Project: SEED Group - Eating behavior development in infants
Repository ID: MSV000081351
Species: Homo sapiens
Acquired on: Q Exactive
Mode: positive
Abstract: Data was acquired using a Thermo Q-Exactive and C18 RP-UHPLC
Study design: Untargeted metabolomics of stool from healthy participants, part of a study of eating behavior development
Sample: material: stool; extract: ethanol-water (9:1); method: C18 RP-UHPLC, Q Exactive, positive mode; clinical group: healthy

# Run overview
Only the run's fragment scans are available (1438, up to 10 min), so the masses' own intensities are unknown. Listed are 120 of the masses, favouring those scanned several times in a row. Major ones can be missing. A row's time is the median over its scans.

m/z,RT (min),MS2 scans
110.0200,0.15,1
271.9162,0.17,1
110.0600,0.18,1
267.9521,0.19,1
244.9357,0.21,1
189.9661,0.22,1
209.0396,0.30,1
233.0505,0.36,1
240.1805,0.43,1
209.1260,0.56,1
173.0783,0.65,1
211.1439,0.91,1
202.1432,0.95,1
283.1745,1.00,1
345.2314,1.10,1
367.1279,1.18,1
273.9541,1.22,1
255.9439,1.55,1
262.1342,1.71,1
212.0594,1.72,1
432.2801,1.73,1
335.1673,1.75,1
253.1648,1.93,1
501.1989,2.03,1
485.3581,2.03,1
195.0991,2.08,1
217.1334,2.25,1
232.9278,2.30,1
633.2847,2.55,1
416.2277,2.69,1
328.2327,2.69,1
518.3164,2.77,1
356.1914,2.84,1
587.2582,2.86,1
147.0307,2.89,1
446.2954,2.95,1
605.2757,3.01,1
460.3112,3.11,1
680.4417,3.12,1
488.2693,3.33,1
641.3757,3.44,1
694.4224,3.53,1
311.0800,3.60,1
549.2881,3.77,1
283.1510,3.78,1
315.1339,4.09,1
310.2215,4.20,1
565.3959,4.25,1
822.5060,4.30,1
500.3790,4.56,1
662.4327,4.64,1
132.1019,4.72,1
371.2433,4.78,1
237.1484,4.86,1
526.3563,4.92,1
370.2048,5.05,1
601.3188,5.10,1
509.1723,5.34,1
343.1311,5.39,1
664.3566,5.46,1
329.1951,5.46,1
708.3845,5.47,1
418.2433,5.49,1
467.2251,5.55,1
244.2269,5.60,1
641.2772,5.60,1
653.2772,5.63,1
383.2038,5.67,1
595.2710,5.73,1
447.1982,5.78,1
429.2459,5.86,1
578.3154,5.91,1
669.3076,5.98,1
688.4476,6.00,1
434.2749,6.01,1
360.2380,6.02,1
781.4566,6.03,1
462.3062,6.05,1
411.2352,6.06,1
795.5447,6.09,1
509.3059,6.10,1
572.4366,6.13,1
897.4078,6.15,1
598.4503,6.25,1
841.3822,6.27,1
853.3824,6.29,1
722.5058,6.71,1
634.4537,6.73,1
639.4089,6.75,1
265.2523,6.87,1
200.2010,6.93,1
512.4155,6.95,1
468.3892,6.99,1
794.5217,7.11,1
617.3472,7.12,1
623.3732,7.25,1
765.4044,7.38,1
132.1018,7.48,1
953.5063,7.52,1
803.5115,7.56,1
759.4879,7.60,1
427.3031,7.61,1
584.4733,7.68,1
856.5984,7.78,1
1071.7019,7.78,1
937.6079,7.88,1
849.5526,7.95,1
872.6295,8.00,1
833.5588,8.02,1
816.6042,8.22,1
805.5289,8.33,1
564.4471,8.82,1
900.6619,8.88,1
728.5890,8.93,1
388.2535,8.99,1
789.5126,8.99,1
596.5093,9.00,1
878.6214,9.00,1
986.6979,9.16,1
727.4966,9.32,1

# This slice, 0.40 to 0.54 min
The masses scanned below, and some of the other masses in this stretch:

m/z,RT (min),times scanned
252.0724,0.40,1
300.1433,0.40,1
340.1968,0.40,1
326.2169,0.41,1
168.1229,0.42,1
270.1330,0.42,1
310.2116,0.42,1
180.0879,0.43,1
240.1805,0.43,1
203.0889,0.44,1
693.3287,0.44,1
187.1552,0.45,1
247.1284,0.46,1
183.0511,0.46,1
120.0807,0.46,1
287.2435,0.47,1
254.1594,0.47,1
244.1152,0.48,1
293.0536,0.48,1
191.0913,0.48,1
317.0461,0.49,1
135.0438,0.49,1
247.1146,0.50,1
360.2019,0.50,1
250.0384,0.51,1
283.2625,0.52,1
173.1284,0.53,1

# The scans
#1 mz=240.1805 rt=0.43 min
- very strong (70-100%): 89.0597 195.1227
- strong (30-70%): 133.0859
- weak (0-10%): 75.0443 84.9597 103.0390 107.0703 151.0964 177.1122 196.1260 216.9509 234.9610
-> [M+NH4]+ of C10H22O5, probably 3,6,9,12-Tetraoxatetradecan-1-ol, CCOCCOCCOCCOCCO. Likely class: Organooxygen compounds.
Ranked candidates for C10H22O5 [M+NH4]+: 3,6,9,12-Tetraoxatetradecan-1-ol, CCOCCOCCOCCOCCO, p=0.73; none of these, p=0.27
Annotated peaks: m/z 89.0597 C4H9O2+; m/z 107.0703 C4H11O3+ (*OCCOCCO); m/z 151.0964 C6H15O4+ (*OCCOCCOCCO); m/z 177.1122 C8H17O4+; m/z 195.1227 C8H19O5+ loss of C2H7N

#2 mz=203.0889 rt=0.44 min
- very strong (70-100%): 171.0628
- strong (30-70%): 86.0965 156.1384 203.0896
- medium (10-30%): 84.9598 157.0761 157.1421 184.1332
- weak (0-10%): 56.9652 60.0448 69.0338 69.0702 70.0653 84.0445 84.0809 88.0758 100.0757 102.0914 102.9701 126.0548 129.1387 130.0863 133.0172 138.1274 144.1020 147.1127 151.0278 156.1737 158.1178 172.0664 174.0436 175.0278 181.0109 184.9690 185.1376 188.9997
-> Mass differences fit CH4O to 171.0628. Low-mass fragments fit 84.0809 C5H10N+, 70.0653 C4H8N+.

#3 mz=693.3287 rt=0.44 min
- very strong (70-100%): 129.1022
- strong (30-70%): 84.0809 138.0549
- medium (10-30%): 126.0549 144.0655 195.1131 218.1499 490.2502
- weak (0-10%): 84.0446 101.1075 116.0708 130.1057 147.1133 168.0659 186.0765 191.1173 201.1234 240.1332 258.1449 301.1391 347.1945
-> C28H49N6O14+; most likely C28H48N6O14 as [M+H]+. No structure assigned. Likely class: Carboxylic acids and derivatives.
Ranked candidates for C28H48N6O14 [M+H]+: CC(=O)NC1C(O)OC(CO)C(O)C1OC(C)C(=O)NC(C)C(=O)NC(CCC(=O)NC(CCCCN)C(=O)NC(C)C(=O)O)C(=O)O, p=0.49; none of these, p=0.51
Annotated peaks: m/z 84.0446 C4H6NO+; m/z 84.0809 C5H10N+; m/z 126.0549 C6H8NO2+; m/z 129.1022 C6H13N2O+; m/z 138.0549 C7H8NO2+; m/z 144.0655 C6H10NO3+; m/z 168.0659 C8H10NO3+; m/z 191.1173 C11H15N2O+; m/z 195.1131 C10H15N2O2+; m/z 201.1234 C9H17N2O3+; m/z 218.1499 C9H20N3O3+; m/z 258.1449 C11H20N3O4+; m/z 490.2502 C20H36N5O9+

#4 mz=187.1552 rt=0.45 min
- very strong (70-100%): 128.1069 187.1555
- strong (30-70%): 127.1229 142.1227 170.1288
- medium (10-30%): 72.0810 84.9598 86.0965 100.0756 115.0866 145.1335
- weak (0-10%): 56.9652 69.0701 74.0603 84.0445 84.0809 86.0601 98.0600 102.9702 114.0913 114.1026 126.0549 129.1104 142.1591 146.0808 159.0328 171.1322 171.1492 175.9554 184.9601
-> C8H19N4O+; most likely C8H18N4O as [M+H]+. No structure assigned. Likely class: Carboxylic acids and derivatives.
Ranked candidates for C8H18N4O [M+H]+: C3:0 Agmatine, CCC(=O)NCCCCNC(=N)N, p=0.36; CC(=O)CNCCCCNC(=N)N, p=0.12; CCC(=O)NC(=N)NCCCCN (in silico), p=0.04; none of these, p=0.48
Annotated peaks: m/z 72.0810 C4H10N+ loss of C4H9N3O; m/z 84.0445 C4H6NO+ loss of C4H13N3; m/z 86.0601 C4H8NO+ loss of C4H11N3; m/z 86.0965 C5H12N+ loss of C3H7N3O; m/z 100.0756 C5H10NO+ loss of C3H9N3; m/z 114.1026 C5H12N3+ loss of C3H7NO; m/z 115.0866 C5H11N2O+ loss of C3H8N2; m/z 127.1229 C7H15N2+ loss of CH4N2O; m/z 128.1069 C7H14NO+ loss of CH5N3; m/z 145.1335 C7H17N2O+ loss of CH2N2; m/z 170.1288 C8H16N3O+ loss of NH3; m/z 187.1555 precursor

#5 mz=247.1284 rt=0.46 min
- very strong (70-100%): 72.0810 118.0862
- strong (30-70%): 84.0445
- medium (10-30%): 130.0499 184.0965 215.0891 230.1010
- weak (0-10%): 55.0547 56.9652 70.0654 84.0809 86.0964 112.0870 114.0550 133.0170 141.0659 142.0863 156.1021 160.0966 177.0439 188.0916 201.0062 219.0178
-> [M+H]+ of C10H18N2O5; best candidate, uncertain: gamma-glutamylvaline, CC(C)C(NC(=O)CCC(N)C(=O)O)C(=O)O. Likely class: Carboxylic acids and derivatives.
Ranked candidates for C10H18N2O5 [M+H]+: gamma-glutamylvaline, CC(C)C(NC(=O)CCC(N)C(=O)O)C(=O)O, p=0.69; 2-amino-5-[[(1S)-1-carboxybutyl]amino]-5-oxopentanoic acid, CCCC(NC(=O)CCC(N)C(=O)O)C(=O)O, p=0.04; none of these, p=0.27
Annotated peaks: m/z 70.0654 C4H8N+ loss of C6H11NO5; m/z 72.0810 C4H10N+ loss of C6H9NO5; m/z 84.0445 C4H6NO+ loss of C6H13NO4; m/z 114.0550 C5H8NO2+ loss of C5H11NO3; m/z 118.0862 C5H12NO2+ loss of C5H7NO3; m/z 130.0499 C5H8NO3+ loss of C5H11NO2; m/z 142.0863 C7H12NO2+ loss of C3H7NO3; m/z 156.1021 C8H14NO2+ loss of C2H5NO3; m/z 184.0965 C9H14NO3+ loss of CH5NO2; m/z 188.0916 C8H14NO4+ loss of C2H5NO

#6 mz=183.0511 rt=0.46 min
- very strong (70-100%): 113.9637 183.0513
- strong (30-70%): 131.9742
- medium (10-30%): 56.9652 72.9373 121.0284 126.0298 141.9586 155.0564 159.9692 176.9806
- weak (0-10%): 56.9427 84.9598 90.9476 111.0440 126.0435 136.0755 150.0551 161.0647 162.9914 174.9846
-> Ion formula probably C6H7N4O3+. Much of the strong signal is not assigned to this ion.

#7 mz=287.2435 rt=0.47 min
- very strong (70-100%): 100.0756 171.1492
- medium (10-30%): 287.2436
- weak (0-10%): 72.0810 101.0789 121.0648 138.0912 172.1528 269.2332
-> [M+H]+ of C14H30N4O2, probably N1,N12-Diacetylspermine, CC(=O)NCCCNCCCCNCCCNC(C)=O. Likely class: Carboximidic acids and derivatives.
Ranked candidates for C14H30N4O2 [M+H]+: N1,N12-Diacetylspermine, CC(=O)NCCCNCCCCNCCCNC(C)=O, p=0.73; none of these, p=0.27
Annotated peaks: m/z 100.0756 C5H10NO+ (*CCCNC(C)=O); m/z 121.0648 C8H9O+; m/z 171.1492 C9H19N2O+ (*CCCCNCCCNC(C)=O); m/z 269.2332 C14H29N4O+ loss of H2O; m/z 287.2436 precursor

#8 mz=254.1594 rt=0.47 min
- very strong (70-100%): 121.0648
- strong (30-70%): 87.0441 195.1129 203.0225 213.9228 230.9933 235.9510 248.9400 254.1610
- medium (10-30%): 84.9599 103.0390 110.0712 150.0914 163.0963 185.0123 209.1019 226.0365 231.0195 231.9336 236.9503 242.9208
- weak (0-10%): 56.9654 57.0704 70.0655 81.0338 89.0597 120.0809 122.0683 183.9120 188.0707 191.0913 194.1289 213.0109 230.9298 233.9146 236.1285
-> Composition C10H24NO6+; not identified further. This scan alone may not settle the call.

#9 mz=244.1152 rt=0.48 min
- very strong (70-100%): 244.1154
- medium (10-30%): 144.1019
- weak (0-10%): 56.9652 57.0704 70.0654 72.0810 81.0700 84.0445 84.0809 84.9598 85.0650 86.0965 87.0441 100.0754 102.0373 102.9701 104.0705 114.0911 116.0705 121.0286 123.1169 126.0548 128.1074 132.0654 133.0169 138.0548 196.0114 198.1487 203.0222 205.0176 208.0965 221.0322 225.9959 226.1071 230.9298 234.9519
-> Ion formula probably C9H19NNaO5+. This ion alone may not settle the call.
Annotated peaks: m/z 57.0704 C4H9+ loss of C5H10NNaO5; m/z 70.0654 C4H8N+ loss of C5H11NaO5; m/z 72.0810 C4H10N+ loss of C5H9NaO5; m/z 81.0700 C6H9+; m/z 84.0445 C4H6NO+; m/z 84.0809 C5H10N+ loss of C4H9NaO5; m/z 85.0650 C5H9O+ loss of C4H10NNaO4; m/z 86.0965 C5H12N+ loss of C4H7NaO5; m/z 87.0441 C4H7O2+ loss of C5H12NNaO3; m/z 100.0754 C5H10NO+ loss of C4H9NaO4; m/z 104.0705 C4H10NO2+ loss of C5H9NaO3; m/z 114.0911 C6H12NO+ loss of C3H7NaO4; m/z 116.0705 C5H10NO2+ loss of C4H9NaO3; m/z 121.0286 C7H5O2+; m/z 123.1169 C9H15+; m/z 126.0548 C6H8NO2+; m/z 128.1074 C7H14NO+ loss of C2H5NaO4; m/z 132.0654 C5H10NO3+ loss of C4H9NaO2; m/z 138.0548 C7H8NO2+; m/z 144.1019 C7H14NO2+ loss of C2H5NaO3; m/z 244.1154 precursor

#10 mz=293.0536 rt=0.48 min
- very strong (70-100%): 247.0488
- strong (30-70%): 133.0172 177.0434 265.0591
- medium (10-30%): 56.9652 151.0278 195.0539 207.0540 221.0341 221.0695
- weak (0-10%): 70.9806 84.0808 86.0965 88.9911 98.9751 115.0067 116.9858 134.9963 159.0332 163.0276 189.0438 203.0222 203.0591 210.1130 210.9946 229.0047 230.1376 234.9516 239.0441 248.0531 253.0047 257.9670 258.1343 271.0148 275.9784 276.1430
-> Reads as calcium adduct ion (CaC9H17O8+).

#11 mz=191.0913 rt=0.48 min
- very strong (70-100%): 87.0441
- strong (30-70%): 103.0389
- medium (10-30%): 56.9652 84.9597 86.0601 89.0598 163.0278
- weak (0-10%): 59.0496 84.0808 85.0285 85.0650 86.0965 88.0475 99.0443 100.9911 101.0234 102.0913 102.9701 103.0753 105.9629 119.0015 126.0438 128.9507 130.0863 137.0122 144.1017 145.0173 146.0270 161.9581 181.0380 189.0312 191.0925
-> C8H15O5+; most likely C8H14O5 as [M+H]+. No structure assigned.
Annotated peaks: m/z 59.0496 C3H7O+ loss of C5H8O4; m/z 85.0285 C4H5O2+ loss of C4H10O3; m/z 87.0441 C4H7O2+ loss of C4H8O3; m/z 89.0598 C4H9O2+ loss of C4H6O3; m/z 99.0443 C5H7O2+ loss of C3H8O3; m/z 103.0389 C4H7O3+ loss of C4H8O2; m/z 191.0925 precursor

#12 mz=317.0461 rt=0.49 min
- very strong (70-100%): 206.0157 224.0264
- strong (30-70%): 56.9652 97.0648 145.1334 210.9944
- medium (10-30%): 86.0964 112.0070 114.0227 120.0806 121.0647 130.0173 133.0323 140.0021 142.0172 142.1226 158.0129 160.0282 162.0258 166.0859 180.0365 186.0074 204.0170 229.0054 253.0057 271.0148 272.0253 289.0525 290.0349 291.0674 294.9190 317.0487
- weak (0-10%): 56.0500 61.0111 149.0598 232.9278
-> Mass differences fit HCN to 290.0349, CO to 289.0525, CH3NO to 272.0253. Low-mass fragments fit 121.0647 C8H9O+, 97.0648 C6H9O+, 86.0964 C5H12N+, 56.0500 C3H6N+. Possible markers: 86.0964 (leucine or isoleucine immonium).

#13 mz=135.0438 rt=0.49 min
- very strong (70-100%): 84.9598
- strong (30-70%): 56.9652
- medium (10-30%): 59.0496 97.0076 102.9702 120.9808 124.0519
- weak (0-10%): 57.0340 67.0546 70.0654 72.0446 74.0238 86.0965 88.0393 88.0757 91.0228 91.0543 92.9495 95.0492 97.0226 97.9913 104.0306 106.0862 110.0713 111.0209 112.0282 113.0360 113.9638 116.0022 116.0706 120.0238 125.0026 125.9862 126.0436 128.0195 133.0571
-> Reads as calcium adduct ion (CaC2H11N2O2+).

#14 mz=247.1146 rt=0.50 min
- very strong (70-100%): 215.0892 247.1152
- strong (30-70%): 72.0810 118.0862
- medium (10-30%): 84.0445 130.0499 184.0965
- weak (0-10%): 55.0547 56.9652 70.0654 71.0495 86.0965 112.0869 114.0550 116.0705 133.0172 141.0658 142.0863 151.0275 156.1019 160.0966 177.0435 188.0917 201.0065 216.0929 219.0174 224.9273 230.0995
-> Mass differences fit CH4O to 215.0892. Low-mass fragments fit 118.0862 C5H12NO2+, 114.0550 C5H8NO2+, 112.0869 C5H10N3+, 84.0445 C4H6NO+. Possible markers: 84.0445 (glutamate or glutamine fragment).

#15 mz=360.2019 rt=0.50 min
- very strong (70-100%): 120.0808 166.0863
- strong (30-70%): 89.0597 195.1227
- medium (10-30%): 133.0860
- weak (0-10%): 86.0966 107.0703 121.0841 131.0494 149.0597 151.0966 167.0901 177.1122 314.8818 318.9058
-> Tentative formulas, best first: C17H30NO7+ 0.85. Under C17H30NO7+: fragments: 195.1227 C8H19O5+, 166.0863 C9H12NO2+, 107.0703 C4H11O3+, 89.0597 C4H9O2+.

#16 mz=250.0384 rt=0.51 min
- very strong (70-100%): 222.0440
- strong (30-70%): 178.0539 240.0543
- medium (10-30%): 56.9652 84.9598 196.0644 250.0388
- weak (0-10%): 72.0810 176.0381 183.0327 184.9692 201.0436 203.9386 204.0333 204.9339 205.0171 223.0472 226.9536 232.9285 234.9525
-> Reads as calcium adduct ion (CaC10H12NO4+).

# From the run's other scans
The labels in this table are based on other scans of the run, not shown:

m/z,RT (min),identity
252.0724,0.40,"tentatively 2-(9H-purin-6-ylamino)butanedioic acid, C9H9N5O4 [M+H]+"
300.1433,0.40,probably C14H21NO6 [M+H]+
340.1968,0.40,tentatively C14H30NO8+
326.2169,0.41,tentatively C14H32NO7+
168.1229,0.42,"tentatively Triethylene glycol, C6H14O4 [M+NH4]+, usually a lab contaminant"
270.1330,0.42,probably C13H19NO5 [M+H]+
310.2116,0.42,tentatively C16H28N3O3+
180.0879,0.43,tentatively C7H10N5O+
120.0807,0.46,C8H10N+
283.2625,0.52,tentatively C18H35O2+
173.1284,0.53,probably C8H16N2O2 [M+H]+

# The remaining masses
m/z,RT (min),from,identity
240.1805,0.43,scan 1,"likely 3,6,9,12-Tetraoxatetradecan-1-ol, C10H22O5 [M+NH4]+, usually a lab contaminant"
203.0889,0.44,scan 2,no label
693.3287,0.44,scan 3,probably C28H48N6O14 [M+H]+
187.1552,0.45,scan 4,probably C8H18N4O [M+H]+
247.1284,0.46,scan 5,"tentatively gamma-glutamylvaline, C10H18N2O5 [M+H]+"
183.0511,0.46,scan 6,tentatively C6H7N4O3+ (the spectrum may be mixed)
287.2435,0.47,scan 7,"likely N1,N12-Diacetylspermine, C14H30N4O2 [M+H]+"
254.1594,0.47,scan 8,probably C10H24NO6+
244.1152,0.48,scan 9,tentatively C9H19NNaO5+
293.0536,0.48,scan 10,probably a calcium adduct ion
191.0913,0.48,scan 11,probably C8H14O5 [M+H]+
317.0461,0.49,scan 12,no label
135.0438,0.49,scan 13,probably a calcium adduct ion
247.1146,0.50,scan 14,no label
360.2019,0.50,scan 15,no label
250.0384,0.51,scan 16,probably a calcium adduct ion